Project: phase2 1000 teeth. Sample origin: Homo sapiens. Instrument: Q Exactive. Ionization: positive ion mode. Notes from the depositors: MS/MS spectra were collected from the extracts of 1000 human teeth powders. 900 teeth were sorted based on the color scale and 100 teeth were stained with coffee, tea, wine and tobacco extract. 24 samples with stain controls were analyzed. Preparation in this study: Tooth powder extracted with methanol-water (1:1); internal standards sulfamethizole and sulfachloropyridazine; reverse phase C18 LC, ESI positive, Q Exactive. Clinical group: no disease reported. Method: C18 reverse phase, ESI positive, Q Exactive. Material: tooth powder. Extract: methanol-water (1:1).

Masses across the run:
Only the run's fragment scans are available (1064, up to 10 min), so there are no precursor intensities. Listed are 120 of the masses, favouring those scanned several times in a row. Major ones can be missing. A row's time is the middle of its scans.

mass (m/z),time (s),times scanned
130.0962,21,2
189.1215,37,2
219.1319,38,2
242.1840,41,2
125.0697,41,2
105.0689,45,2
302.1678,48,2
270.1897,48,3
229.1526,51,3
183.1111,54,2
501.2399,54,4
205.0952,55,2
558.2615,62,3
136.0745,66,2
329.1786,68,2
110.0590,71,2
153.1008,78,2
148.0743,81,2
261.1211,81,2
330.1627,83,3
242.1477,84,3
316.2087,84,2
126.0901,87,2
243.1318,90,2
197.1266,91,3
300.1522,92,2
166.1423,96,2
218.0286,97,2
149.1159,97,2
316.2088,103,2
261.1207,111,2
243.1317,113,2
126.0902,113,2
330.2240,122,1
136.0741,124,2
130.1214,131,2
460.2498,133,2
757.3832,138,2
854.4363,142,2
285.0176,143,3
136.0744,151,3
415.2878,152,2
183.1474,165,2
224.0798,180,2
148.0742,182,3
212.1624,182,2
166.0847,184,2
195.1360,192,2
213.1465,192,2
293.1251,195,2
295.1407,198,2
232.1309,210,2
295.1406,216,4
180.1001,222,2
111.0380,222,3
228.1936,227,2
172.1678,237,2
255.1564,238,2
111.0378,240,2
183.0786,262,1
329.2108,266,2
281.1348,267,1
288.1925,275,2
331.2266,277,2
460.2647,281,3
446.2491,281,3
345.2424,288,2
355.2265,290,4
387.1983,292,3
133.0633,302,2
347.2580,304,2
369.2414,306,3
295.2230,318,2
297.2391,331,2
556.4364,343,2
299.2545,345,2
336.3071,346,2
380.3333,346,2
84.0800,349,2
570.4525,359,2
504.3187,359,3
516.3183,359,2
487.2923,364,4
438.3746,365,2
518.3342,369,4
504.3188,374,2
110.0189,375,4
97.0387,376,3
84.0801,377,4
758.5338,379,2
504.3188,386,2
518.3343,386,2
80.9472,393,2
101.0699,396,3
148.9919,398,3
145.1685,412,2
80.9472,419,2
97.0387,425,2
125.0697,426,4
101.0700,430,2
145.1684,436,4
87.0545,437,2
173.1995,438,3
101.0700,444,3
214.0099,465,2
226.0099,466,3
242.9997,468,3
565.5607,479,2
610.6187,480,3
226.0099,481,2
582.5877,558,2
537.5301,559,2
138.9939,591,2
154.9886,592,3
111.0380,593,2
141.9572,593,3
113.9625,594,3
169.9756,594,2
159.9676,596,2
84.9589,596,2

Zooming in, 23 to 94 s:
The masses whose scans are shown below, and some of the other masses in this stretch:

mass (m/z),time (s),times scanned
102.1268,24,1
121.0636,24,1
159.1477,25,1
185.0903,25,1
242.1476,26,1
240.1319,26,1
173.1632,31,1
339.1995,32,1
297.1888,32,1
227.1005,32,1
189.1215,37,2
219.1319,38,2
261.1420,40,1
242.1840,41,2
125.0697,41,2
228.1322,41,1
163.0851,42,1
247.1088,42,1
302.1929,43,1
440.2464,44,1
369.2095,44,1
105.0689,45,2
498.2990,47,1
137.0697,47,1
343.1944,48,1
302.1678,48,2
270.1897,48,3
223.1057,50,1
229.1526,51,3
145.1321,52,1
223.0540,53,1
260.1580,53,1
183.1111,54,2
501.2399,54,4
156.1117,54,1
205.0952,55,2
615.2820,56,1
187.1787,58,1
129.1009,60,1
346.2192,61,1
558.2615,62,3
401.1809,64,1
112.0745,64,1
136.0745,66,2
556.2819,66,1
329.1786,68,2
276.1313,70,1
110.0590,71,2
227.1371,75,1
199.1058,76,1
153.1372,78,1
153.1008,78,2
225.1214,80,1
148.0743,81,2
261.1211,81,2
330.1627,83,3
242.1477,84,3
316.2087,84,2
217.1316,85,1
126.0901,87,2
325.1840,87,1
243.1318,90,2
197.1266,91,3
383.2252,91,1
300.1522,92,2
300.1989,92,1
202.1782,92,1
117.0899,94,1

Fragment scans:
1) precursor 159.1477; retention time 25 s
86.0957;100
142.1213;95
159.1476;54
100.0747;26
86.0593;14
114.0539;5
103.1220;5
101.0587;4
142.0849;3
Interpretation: C8H18N2O, seen as [M+H]+; assigned to C3:0 Cadaverine, CCC(=O)NCCCCCN. (p = 0.95).
Peak formulas, by exact mass: 86.0593 C4H8NO+ from *CNC(=O)CC; 86.0957 C5H12N+ from *CCCCCN; 100.0747 C5H10NO+ from *CCNC(=O)CC; 103.1220 C5H15N2+ from *NCCCCCN; 142.1213 C8H16NO+ (loss of NH3); 159.1476 C8H19N2O+ (precursor)
Ranked candidates for C8H18N2O [M+H]+: C3:0 Cadaverine, CCC(=O)NCCCCCN, p=0.95; other, p=0.05

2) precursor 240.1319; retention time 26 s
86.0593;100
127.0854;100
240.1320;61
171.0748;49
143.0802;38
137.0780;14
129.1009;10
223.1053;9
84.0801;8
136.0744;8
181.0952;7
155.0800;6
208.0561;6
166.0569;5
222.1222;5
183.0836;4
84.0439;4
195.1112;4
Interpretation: Ion formula C11H18N3O3+; adduct and structure open. (p = 0.97). Likely class: Carboxylic acids and derivatives.
Peak formulas, by exact mass: 84.0439 C4H6NO+; 84.0801 C5H10N+; 86.0593 C4H8NO+; 127.0854 C6H11N2O+; 129.1009 C6H13N2O+; 136.0744 C8H10NO+; 143.0802 C6H11N2O2+ (loss of C5H7NO); 155.0800 C7H11N2O2+ (loss of C4H7NO); 171.0748 C7H11N2O3+ (loss of C4H7N); 181.0952 C9H13N2O2+ (loss of C2H5NO); 195.1112 C10H15N2O2+ (loss of CH3NO); 222.1222 C11H16N3O2+ (loss of H2O); 223.1053 C11H15N2O3+ (loss of NH3); 240.1320 C11H18N3O3+ (precursor)

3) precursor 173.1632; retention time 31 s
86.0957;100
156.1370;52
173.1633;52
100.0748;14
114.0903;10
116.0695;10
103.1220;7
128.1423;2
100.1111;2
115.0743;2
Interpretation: C9H21N2O+; most likely C9H20N2O as [M+H]+. No structure assigned. (p = 0.97).
Peak formulas, by exact mass: 86.0957 C5H12N+ (loss of C4H9NO); 100.0748 C5H10NO+ (loss of C4H11N); 103.1220 C5H15N2+ (loss of C4H6O); 114.0903 C6H12NO+ (loss of C3H9N); 156.1370 C9H18NO+ (loss of NH3); 173.1633 C9H21N2O+ (precursor)
Ranked candidates for C9H20N2O [M+H]+: N-(5-aminopentyl)butanamide, CCCC(=O)NCCCCCN (in silico), p=0.11; N-(5-aminopentyl)-2-methylpropanamide, CC(C)C(=O)NCCCCCN, p=0.05; other, p=0.84

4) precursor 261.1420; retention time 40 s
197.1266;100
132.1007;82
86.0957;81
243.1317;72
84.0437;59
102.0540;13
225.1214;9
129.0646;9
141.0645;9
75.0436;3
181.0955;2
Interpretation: C11H21N2O5+; most likely C11H20N2O5 as [M+H]+. No structure assigned. (p = 0.98). Likely class: Carboxylic acids and derivatives.
Peak formulas, by exact mass: 84.0437 C4H6NO+; 86.0957 C5H12N+; 102.0540 C4H8NO2+; 129.0646 C5H9N2O2+; 132.1007 C6H14NO2+; 141.0645 C6H9N2O2+; 197.1266 C10H17N2O2+ (loss of CH2O2 + H2O); 225.1214 C11H17N2O3+ (loss of 2 H2O); 243.1317 C11H19N2O4+ (loss of H2O)
Ranked candidates for C11H20N2O5 [M+H]+: Glu-Leu, CC(C)CC(NC(=O)C(N)CCC(=O)O)C(=O)O, p=0.50; glutamylisoleucine, CCC(C)C(NC(=O)C(N)CCC(=O)O)C(=O)O, p=0.04; other, p=0.46

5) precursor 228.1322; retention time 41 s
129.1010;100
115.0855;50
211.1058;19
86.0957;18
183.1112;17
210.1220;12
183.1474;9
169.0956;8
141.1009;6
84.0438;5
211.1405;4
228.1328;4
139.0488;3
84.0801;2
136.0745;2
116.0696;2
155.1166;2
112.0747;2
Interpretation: Ion formula C10H18N3O3+; adduct and structure open. (p = 0.99).
Peak formulas, by exact mass: 84.0438 C4H6NO+; 86.0957 C5H12N+; 115.0855 C5H11N2O+; 129.1010 C6H13N2O+ (loss of C4H5NO2); 141.1009 C7H13N2O+ (loss of C3H5NO2); 169.0956 C8H13N2O2+ (loss of C2H5NO); 183.1112 C9H15N2O2+ (loss of CH3NO); 210.1220 C10H16N3O2+ (loss of H2O); 211.1058 C10H15N2O3+ (loss of NH3); 228.1328 C10H18N3O3+ (precursor)
Ranked candidates for C10H17N3O3 [M+H]+: CC(C)CC1NC(=O)C(CC(N)=O)NC1=O, p=0.11; Cordycedipeptide A, CCC(C)C1NC(=O)C(CC(N)=O)NC1=O, p=0.04; other, p=0.85

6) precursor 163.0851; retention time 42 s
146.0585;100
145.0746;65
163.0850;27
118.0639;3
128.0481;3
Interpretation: Ion formula C9H11N2O+; adduct and structure open. (p = 1.00).
Peak formulas, by exact mass: 145.0746 C9H9N2+ (loss of H2O); 146.0585 C9H8NO+ (loss of NH3); 163.0850 C9H11N2O+ (precursor)

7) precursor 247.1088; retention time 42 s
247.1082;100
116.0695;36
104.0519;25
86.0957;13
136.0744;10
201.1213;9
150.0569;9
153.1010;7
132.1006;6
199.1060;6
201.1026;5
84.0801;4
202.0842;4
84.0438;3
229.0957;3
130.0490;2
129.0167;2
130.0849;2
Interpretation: Likely Methionylproline, CSCCC(N)C(=O)N1CCCC1C(=O)O or a close isomer (C10H18N2O3S, [M+H]+). (p = 0.73). Likely class: Carboxylic acids and derivatives.
Peak formulas, by exact mass: 84.0438 C4H6NO+; 84.0801 C5H10N+; 86.0957 C5H12N+; 104.0519 C4H10NS+; 116.0695 C5H10NO2+; 130.0490 C5H8NO3+; 130.0849 C6H12NO2+; 132.1006 C6H14NO2+; 136.0744 C8H10NO+; 150.0569 C5H12NO2S+ (loss of C5H7NO); 153.1010 C8H13N2O+ (loss of C2H6O2S); 199.1060 C9H15N2O3+ (loss of CH4S); 201.1213 C9H17N2O3+ (loss of CH2S); 247.1082 C10H19N2O3S+ (precursor)

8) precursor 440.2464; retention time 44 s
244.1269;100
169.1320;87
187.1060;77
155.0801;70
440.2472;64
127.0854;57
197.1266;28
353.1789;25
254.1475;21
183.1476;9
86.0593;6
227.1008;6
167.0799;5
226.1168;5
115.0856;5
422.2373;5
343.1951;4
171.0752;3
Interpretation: C20H34N5O6+; most likely C20H33N5O6 as [M+H]+. No structure assigned. (p = 0.97). Likely class: Polypeptides.
Peak formulas, by exact mass: 86.0593 C4H8NO+; 115.0856 C5H11N2O+; 127.0854 C6H11N2O+; 155.0801 C7H11N2O2+; 167.0799 C8H11N2O2+; 169.1320 C9H17N2O+; 183.1476 C10H19N2O+; 187.1060 C8H15N2O3+; 197.1266 C10H17N2O2+; 226.1168 C10H16N3O3+; 227.1008 C10H15N2O4+; 244.1269 C10H18N3O4+; 254.1475 C12H20N3O3+; 343.1951 C15H27N4O5+ (loss of C5H7NO); 353.1789 C16H25N4O5+ (loss of C4H9NO); 422.2373 C20H32N5O5+ (loss of H2O); 440.2472 C20H34N5O6+ (precursor)
Ranked candidates for C20H33N5O6 [M+H]+: CC(NC(=O)C1CCCN1C(=O)CNC(=O)C(NC(=O)C1CCCN1)C(C)C)C(=O)O (in silico), p=0.20; other, p=0.80

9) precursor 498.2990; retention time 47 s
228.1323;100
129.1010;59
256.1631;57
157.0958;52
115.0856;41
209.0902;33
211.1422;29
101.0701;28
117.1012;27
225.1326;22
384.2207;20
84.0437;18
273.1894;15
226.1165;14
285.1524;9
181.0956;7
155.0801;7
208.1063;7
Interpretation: C22H40N7O6+; most likely C22H39N7O6 as [M+H]+. No structure assigned. (p = 0.70).
Peak formulas, by exact mass: 84.0437 C4H6NO+; 101.0701 C4H9N2O+; 115.0856 C5H11N2O+; 117.1012 C5H13N2O+; 129.1010 C6H13N2O+; 155.0801 C7H11N2O2+; 157.0958 C7H13N2O2+; 181.0956 C9H13N2O2+; 208.1063 C10H14N3O2+; 209.0902 C10H13N2O3+; 211.1422 C11H19N2O2+; 225.1326 C10H17N4O2+; 226.1165 C10H16N3O3+; 228.1323 C10H18N3O3+; 256.1631 C12H22N3O3+; 273.1894 C12H25N4O3+; 285.1524 C12H21N4O4+; 384.2207 C17H30N5O5+

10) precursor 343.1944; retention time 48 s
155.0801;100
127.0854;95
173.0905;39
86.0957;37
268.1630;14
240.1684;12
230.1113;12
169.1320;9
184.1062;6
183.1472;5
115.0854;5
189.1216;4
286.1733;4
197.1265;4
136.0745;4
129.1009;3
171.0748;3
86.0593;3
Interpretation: C15H27N4O5+; most likely C15H26N4O5 as [M+H]+. No structure assigned. (p = 0.97). Likely class: Polypeptides.
Peak formulas, by exact mass: 86.0957 C5H12N+; 115.0854 C5H11N2O+; 127.0854 C6H11N2O+; 155.0801 C7H11N2O2+; 169.1320 C9H17N2O+; 173.0905 C7H13N2O3+; 183.1472 C10H19N2O+; 184.1062 C8H14N3O2+; 189.1216 C8H17N2O3+; 197.1265 C10H17N2O2+; 230.1113 C9H16N3O4+; 240.1684 C12H22N3O2+; 268.1630 C13H22N3O3+ (loss of C2H5NO2); 286.1733 C13H24N3O4+ (loss of C2H3NO)
Ranked candidates for C15H26N4O5 [M+H]+: CC(C)CC(NC(=O)C1CCCN1C(=O)CN)C(=O)NCC(=O)O (in silico), p=0.11; other, p=0.89

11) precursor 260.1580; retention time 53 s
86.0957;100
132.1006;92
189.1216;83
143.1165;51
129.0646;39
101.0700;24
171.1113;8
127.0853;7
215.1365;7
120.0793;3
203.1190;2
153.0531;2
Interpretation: C11H22N3O4+; most likely C11H21N3O4 as [M+H]+. No structure assigned. (p = 1.00). Likely class: Polypeptides.
Peak formulas, by exact mass: 86.0957 C5H12N+; 101.0700 C4H9N2O+; 127.0853 C6H11N2O+; 129.0646 C5H9N2O2+; 132.1006 C6H14NO2+; 143.1165 C7H15N2O+; 171.1113 C8H15N2O2+ (loss of C3H7NO2); 189.1216 C8H17N2O3+ (loss of C3H5NO); 215.1365 C10H19N2O3+ (loss of CH3NO)
Ranked candidates for C11H21N3O4 [M+H]+: Ala-Gly-Leu, CC(C)CC(NC(=O)CNC(=O)C(C)N)C(=O)O, p=0.45; Ala-Gly-Ile, CCC(C)C(NC(=O)CNC(=O)C(C)N)C(=O)O, p=0.07; other, p=0.48

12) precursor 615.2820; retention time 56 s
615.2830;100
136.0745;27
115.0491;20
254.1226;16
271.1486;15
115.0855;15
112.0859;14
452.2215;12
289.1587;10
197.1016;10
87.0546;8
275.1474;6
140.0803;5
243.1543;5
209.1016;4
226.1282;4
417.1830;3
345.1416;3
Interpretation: C28H39N8O8+; most likely C28H38N8O8 as [M+H]+. No structure assigned. (p = 1.00).
Peak formulas, by exact mass: 87.0546 C3H7N2O+; 112.0859 C5H10N3+; 115.0491 C4H7N2O2+; 115.0855 C5H11N2O+; 136.0745 C8H10NO+; 140.0803 C6H10N3O+; 197.1016 C8H13N4O2+; 209.1016 C9H13N4O2+; 226.1282 C9H16N5O2+; 243.1543 C9H19N6O2+; 254.1226 C10H16N5O3+; 271.1486 C10H19N6O3+; 289.1587 C10H21N6O4+; 417.1830 C19H25N6O5+; 452.2215 C19H30N7O6+; 615.2830 C28H39N8O8+ (precursor)

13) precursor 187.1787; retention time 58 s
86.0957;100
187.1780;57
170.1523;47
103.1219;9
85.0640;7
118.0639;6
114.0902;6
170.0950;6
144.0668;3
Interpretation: C10H23N2O+; most likely C10H22N2O as [M+H]+. No structure assigned. (p = 0.98).
Peak formulas, by exact mass: 85.0640 C5H9O+; 86.0957 C5H12N+; 103.1219 C5H15N2+ (loss of C5H8O); 114.0902 C6H12NO+ (loss of C4H11N); 170.1523 C10H20NO+ (loss of NH3); 187.1780 C10H23N2O+ (precursor)
Ranked candidates for C10H22N2O [M+H]+: C5:0 Cadaverine, CCCCC(=O)NCCCCCN (in silico), p=0.06; N-(5-aminopentyl)-3-methylbutanamide, CC(C)CC(=O)NCCCCCN (in silico), p=0.05; other, p=0.89

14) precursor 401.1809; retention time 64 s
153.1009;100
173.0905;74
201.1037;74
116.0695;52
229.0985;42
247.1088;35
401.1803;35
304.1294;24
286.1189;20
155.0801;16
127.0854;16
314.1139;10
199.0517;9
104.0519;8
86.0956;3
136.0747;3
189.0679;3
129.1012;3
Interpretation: C17H29N4O5S+; most likely C17H28N4O5S as [M+H]+. No structure assigned. (p = 1.00). Likely class: Polypeptides.
Peak formulas, by exact mass: 104.0519 C4H10NS+; 116.0695 C5H10NO2+; 127.0854 C6H11N2O+; 153.1009 C8H13N2O+; 155.0801 C7H11N2O2+; 173.0905 C7H13N2O3+; 201.1037 C9H17N2OS+; 229.0985 C10H17N2O2S+; 247.1088 C10H19N2O3S+; 286.1189 C12H20N3O3S+; 304.1294 C12H22N3O4S+ (loss of C5H7NO); 314.1139 C13H20N3O4S+ (loss of C4H9NO); 401.1803 C17H29N4O5S+ (precursor)
Ranked candidates for C17H28N4O5S [M+H]+: CSCCC(NC(=O)C1CCCN1)C(=O)NCC(=O)N1CCCC1C(=O)O (in silico), p=0.25; other, p=0.75

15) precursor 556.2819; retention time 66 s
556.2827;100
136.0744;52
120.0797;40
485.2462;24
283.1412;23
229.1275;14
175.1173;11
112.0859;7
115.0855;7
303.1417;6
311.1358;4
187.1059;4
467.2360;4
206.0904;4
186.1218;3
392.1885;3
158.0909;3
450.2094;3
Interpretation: C27H38N7O6+; most likely C27H37N7O6 as [M+H]+. No structure assigned. (p = 1.00). Likely class: Polypeptides.
Peak formulas, by exact mass: 112.0859 C5H10N3+; 115.0855 C5H11N2O+; 120.0797 C8H10N+; 136.0744 C8H10NO+; 158.0909 C6H12N3O2+; 175.1173 C6H15N4O2+; 186.1218 C8H16N3O2+; 187.1059 C8H15N2O3+; 206.0904 C10H12N3O2+; 229.1275 C9H17N4O3+; 283.1412 C17H19N2O2+; 303.1417 C15H19N4O3+; 311.1358 C18H19N2O3+; 392.1885 C18H26N5O5+; 450.2094 C24H28N5O4+; 467.2360 C24H31N6O4+ (loss of C3H7NO2); 485.2462 C24H33N6O5+ (loss of C3H5NO); 556.2827 C27H38N7O6+ (precursor)
Ranked candidates for C27H37N7O6 [M+H]+: CC(NC(=O)C(CCCNC(=N)N)NC(=O)C(Cc1ccc(O)cc1)NC(=O)C(N)Cc1ccccc1)C(=O)O (in silico), p=0.18; other, p=0.82

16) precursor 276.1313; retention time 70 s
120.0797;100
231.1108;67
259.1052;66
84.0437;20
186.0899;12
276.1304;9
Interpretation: Ion formula C14H18N3O3+; adduct and structure open. (p = 1.00).
Peak formulas, by exact mass: 84.0437 C4H6NO+; 120.0797 C8H10N+; 186.0899 C12H12NO+ (loss of C2H6N2O2); 231.1108 C13H15N2O2+ (loss of CH3NO); 259.1052 C14H15N2O3+ (loss of NH3); 276.1304 C14H18N3O3+ (precursor)

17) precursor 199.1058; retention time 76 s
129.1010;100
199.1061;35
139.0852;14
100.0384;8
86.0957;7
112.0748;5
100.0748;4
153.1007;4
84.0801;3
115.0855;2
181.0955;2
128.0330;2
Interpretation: Ion formula C9H15N2O3+; adduct and structure open. (p = 1.00).
Peak formulas, by exact mass: 86.0957 C5H12N+; 100.0384 C4H6NO2+ (loss of C5H9NO); 112.0748 C6H10NO+ (loss of C3H5NO2); 129.1010 C6H13N2O+ (loss of C3H2O2); 139.0852 C7H11N2O+ (loss of C2H4O2); 199.1061 C9H15N2O3+ (precursor)

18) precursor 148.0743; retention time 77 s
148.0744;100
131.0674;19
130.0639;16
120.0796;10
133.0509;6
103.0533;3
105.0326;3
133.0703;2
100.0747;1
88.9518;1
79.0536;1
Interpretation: Ion formula C9H10NO+; adduct and structure open. (p = 0.99).
Peak formulas, by exact mass: 103.0533 C8H7+ (loss of CH3NO); 105.0326 C7H5O+ (loss of C2H5N); 120.0796 C8H10N+ (loss of CO); 130.0639 C9H8N+ (loss of H2O); 133.0509 C8H7NO+•; 148.0744 C9H10NO+ (precursor)

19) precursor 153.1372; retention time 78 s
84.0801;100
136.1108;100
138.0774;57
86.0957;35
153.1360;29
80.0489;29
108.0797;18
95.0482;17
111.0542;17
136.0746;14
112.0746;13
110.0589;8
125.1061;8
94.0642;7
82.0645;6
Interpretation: Ion formula C9H17N2+; adduct and structure open. (p = 1.00).
Peak formulas, by exact mass: 80.0489 C5H6N+ (loss of C4H11N); 82.0645 C5H8N+ (loss of C4H9N); 84.0801 C5H10N+ (loss of C4H7N); 86.0957 C5H12N+ (loss of C4H5N); 94.0642 C6H8N+ (loss of C3H9N); 108.0797 C7H10N+ (loss of C2H7N); 125.1061 C7H13N2+ (loss of C2H4); 136.1108 C9H14N+ (loss of NH3); 153.1360 C9H17N2+ (precursor)

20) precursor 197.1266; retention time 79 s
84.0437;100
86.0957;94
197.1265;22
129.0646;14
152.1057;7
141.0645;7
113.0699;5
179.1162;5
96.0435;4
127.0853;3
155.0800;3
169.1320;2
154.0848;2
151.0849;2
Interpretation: Ion formula C10H17N2O2+; adduct and structure open. (p = 0.93).
Peak formulas, by exact mass: 84.0437 C4H6NO+; 86.0957 C5H12N+; 96.0435 C5H6NO+; 113.0699 C5H9N2O+ (loss of C5H8O); 129.0646 C5H9N2O2+ (loss of C5H8); 141.0645 C6H9N2O2+ (loss of C4H8); 152.1057 C9H14NO+ (loss of CH3NO); 179.1162 C10H15N2O+ (loss of H2O); 197.1265 C10H17N2O2+ (precursor)

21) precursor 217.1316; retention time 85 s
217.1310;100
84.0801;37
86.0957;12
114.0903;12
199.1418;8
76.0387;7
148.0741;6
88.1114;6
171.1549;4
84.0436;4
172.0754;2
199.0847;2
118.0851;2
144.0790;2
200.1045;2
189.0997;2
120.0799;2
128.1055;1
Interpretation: C13H17N2O+; most likely C13H16N2O as [M+H]+. No structure assigned. (p = 0.76).
Peak formulas, by exact mass: 84.0436 C4H6NO+; 84.0801 C5H10N+; 86.0957 C5H12N+; 114.0903 C6H12NO+; 120.0799 C8H10N+ (loss of C5H7NO); 144.0790 C10H10N+ (loss of C3H7NO); 148.0741 C9H10NO+ (loss of C4H7N); 189.0997 C11H13N2O+ (loss of C2H4); 200.1045 C13H14NO+ (loss of NH3); 217.1310 C13H17N2O+ (precursor)
Ranked candidates for C13H16N2O [M+H]+: 1-(4-piperidinyl)-1,3-dihydro-2h-indol-2-one, O=C1Cc2ccccc2N1C1CCNCC1, p=0.16; 2-piperidin-3-yloxy-1H-indole, c1ccc2[nH]c(OC3CCCNC3)cc2c1, p=0.05; other, p=0.79

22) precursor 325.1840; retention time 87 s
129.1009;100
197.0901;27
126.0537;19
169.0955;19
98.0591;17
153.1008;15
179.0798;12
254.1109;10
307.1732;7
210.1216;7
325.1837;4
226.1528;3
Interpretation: C15H25N4O4+; most likely C15H24N4O4 as [M+H]+. No structure assigned. (p = 0.91). Likely class: Carboxylic acids and derivatives.
Peak formulas, by exact mass: 98.0591 C5H8NO+; 126.0537 C6H8NO2+; 129.1009 C6H13N2O+; 153.1008 C8H13N2O+; 169.0955 C8H13N2O2+; 179.0798 C9H11N2O2+; 197.0901 C9H13N2O3+; 210.1216 C10H16N3O2+; 254.1109 C11H16N3O4+ (loss of C4H9N); 307.1732 C15H23N4O3+ (loss of H2O); 325.1837 C15H25N4O4+ (precursor)
Ranked candidates for C15H24N4O4 [M+H]+: CC(NC(=O)C1CCCN1C=O)C(=O)NCC(=O)N1CCCC1 (in silico), p=0.16; other, p=0.84

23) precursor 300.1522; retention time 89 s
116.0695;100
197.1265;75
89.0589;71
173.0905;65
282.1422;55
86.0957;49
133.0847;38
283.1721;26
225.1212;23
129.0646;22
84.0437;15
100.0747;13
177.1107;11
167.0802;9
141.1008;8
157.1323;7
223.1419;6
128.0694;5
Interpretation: C13H22N3O5+; most likely C13H21N3O5 as [M+H]+. No structure assigned. (p = 0.96).
Peak formulas, by exact mass: 84.0437 C4H6NO+; 86.0957 C5H12N+; 89.0589 C4H9O2+; 100.0747 C5H10NO+; 116.0695 C5H10NO2+; 128.0694 C6H10NO2+; 129.0646 C5H9N2O2+; 133.0847 C6H13O3+; 141.1008 C7H13N2O+; 157.1323 C8H17N2O+; 167.0802 C8H11N2O2+; 173.0905 C7H13N2O3+; 177.1107 C8H17O4+; 197.1265 C10H17N2O2+; 223.1419 C12H19N2O2+ (loss of CH3NO3); 225.1212 C11H17N2O3+ (loss of C2H5NO2); 282.1422 C13H20N3O4+ (loss of H2O)

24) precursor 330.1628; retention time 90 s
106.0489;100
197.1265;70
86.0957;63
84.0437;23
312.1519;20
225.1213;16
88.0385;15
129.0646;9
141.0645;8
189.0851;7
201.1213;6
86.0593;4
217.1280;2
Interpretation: Ion formula C14H24N3O6+; adduct and structure open. (p = 1.00). Likely class: Carboxylic acids and derivatives.
Peak formulas, by exact mass: 84.0437 C4H6NO+; 86.0593 C4H8NO+; 86.0957 C5H12N+; 88.0385 C3H6NO2+; 106.0489 C3H8NO3+; 129.0646 C5H9N2O2+; 141.0645 C6H9N2O2+; 189.0851 C7H13N2O4+; 197.1265 C10H17N2O2+; 201.1213 C9H17N2O3+; 225.1213 C11H17N2O3+; 312.1519 C14H22N3O5+ (loss of H2O)
Ranked candidates: Glu-Leu-Ser, CC(C)CC(NC(=O)C(N)CCC(=O)O)C(=O)NC(CO)C(=O)O as [M+H-H2O]+, p=0.12; CC(C)CC(NC(=O)C1CCC(=O)N1)C(=O)NC(CO)C(=O)O as [M+H]+ (in silico), p=0.07; Glu-Ile-Ser, CCC(C)C(NC(=O)C(N)CCC(=O)O)C(=O)NC(CO)C(=O)O as [M+H-H2O]+, p=0.04; other, p=0.77

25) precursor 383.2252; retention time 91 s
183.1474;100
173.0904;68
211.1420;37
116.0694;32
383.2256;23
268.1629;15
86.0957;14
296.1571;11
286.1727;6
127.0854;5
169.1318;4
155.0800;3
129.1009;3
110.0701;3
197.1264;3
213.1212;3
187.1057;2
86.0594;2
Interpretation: C18H31N4O5+; most likely C18H30N4O5 as [M+H]+. No structure assigned. (p = 1.00). Likely class: Polypeptides.
Peak formulas, by exact mass: 86.0957 C5H12N+; 116.0694 C5H10NO2+; 127.0854 C6H11N2O+; 169.1318 C9H17N2O+; 173.0904 C7H13N2O3+; 183.1474 C10H19N2O+; 211.1420 C11H19N2O2+; 268.1629 C13H22N3O3+; 286.1727 C13H24N3O4+ (loss of C5H7NO); 296.1571 C14H22N3O4+ (loss of C4H9NO); 383.2256 C18H31N4O5+ (precursor)
Ranked candidates for C18H30N4O5 [M+H]+: CC(C)CC(NC(=O)C1CCCN1)C(=O)NCC(=O)N1CCCC1C(=O)O (in silico), p=0.11; CCC(C)C(NC(=O)C1CCCN1)C(=O)NCC(=O)N1CCCC1C(=O)O (in silico), p=0.06; other, p=0.83

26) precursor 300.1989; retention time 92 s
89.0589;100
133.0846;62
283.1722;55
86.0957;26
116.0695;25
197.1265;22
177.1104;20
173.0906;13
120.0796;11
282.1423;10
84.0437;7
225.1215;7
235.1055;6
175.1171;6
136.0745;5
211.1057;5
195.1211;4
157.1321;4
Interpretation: Ion formula C12H30NO7+; adduct and structure open. (p = 1.00). Likely class: Organooxygen compounds.
Peak formulas, by exact mass: 89.0589 C4H9O2+; 133.0846 C6H13O3+; 195.1211 C8H19O5+; 283.1722 C12H27O7+ (loss of NH3)

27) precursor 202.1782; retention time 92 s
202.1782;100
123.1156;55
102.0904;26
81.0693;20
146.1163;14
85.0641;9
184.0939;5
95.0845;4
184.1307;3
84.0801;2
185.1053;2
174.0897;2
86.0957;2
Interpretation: [M+H]+ of C11H23NO2. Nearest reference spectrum 4-Hydroxy-1-(2-hydroxyethyl)-2,2,6,6-tetramethylpiperidine, CC1(C)CC(O)CC(C)(C)N1CCO; the fit is partial, so an isomer is as likely.
Peak formulas, by exact mass: 81.0693 C6H9+; 84.0801 C5H10N+; 85.0641 C5H9O+; 102.0904 C5H12NO+; 123.1156 C9H15+; 146.1163 C7H16NO2+ (loss of C4H8); 202.1782 C11H24NO2+ (precursor)

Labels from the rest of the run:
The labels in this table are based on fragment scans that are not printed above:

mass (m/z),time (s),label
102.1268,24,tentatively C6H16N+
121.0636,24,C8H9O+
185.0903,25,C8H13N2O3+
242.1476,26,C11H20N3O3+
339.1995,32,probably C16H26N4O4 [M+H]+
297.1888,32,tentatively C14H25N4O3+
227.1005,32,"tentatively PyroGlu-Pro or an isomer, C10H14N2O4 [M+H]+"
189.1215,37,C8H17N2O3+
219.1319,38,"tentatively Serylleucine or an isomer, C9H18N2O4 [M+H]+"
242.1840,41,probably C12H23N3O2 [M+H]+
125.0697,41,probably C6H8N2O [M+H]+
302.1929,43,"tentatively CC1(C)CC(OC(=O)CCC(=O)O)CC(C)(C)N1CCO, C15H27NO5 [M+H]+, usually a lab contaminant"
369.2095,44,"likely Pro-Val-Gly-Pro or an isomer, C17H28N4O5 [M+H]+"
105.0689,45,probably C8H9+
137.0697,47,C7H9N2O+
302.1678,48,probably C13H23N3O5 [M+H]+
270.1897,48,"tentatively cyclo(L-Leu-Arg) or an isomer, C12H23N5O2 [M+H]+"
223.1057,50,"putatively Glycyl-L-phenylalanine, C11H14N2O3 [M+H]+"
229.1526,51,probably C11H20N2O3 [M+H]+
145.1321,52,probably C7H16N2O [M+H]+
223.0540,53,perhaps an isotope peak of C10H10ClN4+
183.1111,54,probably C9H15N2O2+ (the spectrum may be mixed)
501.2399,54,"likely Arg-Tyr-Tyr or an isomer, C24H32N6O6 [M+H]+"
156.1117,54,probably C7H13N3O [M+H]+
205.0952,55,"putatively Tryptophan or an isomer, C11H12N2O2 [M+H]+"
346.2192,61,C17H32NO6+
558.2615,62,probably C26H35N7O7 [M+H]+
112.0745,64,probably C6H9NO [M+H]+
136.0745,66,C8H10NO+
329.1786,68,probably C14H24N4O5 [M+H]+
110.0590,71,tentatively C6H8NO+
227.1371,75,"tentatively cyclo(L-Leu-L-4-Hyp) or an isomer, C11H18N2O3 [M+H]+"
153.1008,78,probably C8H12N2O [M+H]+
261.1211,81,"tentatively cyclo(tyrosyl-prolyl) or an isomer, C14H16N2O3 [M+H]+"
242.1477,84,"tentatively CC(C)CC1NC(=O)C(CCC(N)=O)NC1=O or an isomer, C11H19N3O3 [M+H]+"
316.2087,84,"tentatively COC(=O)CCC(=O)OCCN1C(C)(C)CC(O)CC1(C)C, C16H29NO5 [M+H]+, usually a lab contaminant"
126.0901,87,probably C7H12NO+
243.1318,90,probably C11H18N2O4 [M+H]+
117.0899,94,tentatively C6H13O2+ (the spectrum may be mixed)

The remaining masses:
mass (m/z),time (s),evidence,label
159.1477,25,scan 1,"C3:0 Cadaverine, C8H18N2O [M+H]+"
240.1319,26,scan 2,C11H18N3O3+
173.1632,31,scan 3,probably C9H20N2O [M+H]+
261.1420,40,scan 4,probably C11H20N2O5 [M+H]+
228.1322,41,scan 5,C10H18N3O3+
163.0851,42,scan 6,C9H11N2O+
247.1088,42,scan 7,"likely Methionylproline or an isomer, C10H18N2O3S [M+H]+"
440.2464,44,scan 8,probably C20H33N5O6 [M+H]+
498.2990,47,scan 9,probably C22H39N7O6 [M+H]+
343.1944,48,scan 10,probably C15H26N4O5 [M+H]+
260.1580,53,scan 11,probably C11H21N3O4 [M+H]+
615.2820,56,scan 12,probably C28H38N8O8 [M+H]+
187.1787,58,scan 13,probably C10H22N2O [M+H]+
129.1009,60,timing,probably [M+NH4]+ of the molecule that gives 112.0745 (C6H9NO)
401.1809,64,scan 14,probably C17H28N4O5S [M+H]+
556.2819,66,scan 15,probably C27H37N7O6 [M+H]+
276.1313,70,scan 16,C14H18N3O3+
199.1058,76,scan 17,C9H15N2O3+
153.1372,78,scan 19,C9H17N2+
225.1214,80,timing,probably [M+H-NH3]+ of the molecule that gives 242.1477 (tentatively CC(C)CC1NC(=O)C(CCC(N)=O)NC1=O or an isomer)
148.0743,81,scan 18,C9H10NO+
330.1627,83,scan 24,C14H24N3O6+
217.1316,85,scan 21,probably C13H16N2O [M+H]+
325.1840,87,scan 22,probably C15H24N4O4 [M+H]+
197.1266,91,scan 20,C10H17N2O2+
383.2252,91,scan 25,probably C18H30N4O5 [M+H]+
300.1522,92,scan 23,probably C13H21N3O5 [M+H]+
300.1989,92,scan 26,"C12H30NO7+, in a PEG-type series, so probably a contaminant"
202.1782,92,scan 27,"tentatively 4-Hydroxy-1-(2-hydroxyethyl)-2,2,6,6-tetramethylpiperidine or an isomer, C11H23NO2 [M+H]+, usually a lab contaminant"

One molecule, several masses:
- At 64 s, 2 masses probably come from one molecule, C6H9NO: 112.0745 [M+H]+ and 129.1009 [M+NH4]+.
- At 84 s, 2 masses probably come from one molecule, tentatively CC(C)CC1NC(=O)C(CCC(N)=O)NC1=O or an isomer (C11H19N3O3): 242.1477 [M+H]+ and 225.1214 [M+H-NH3]+.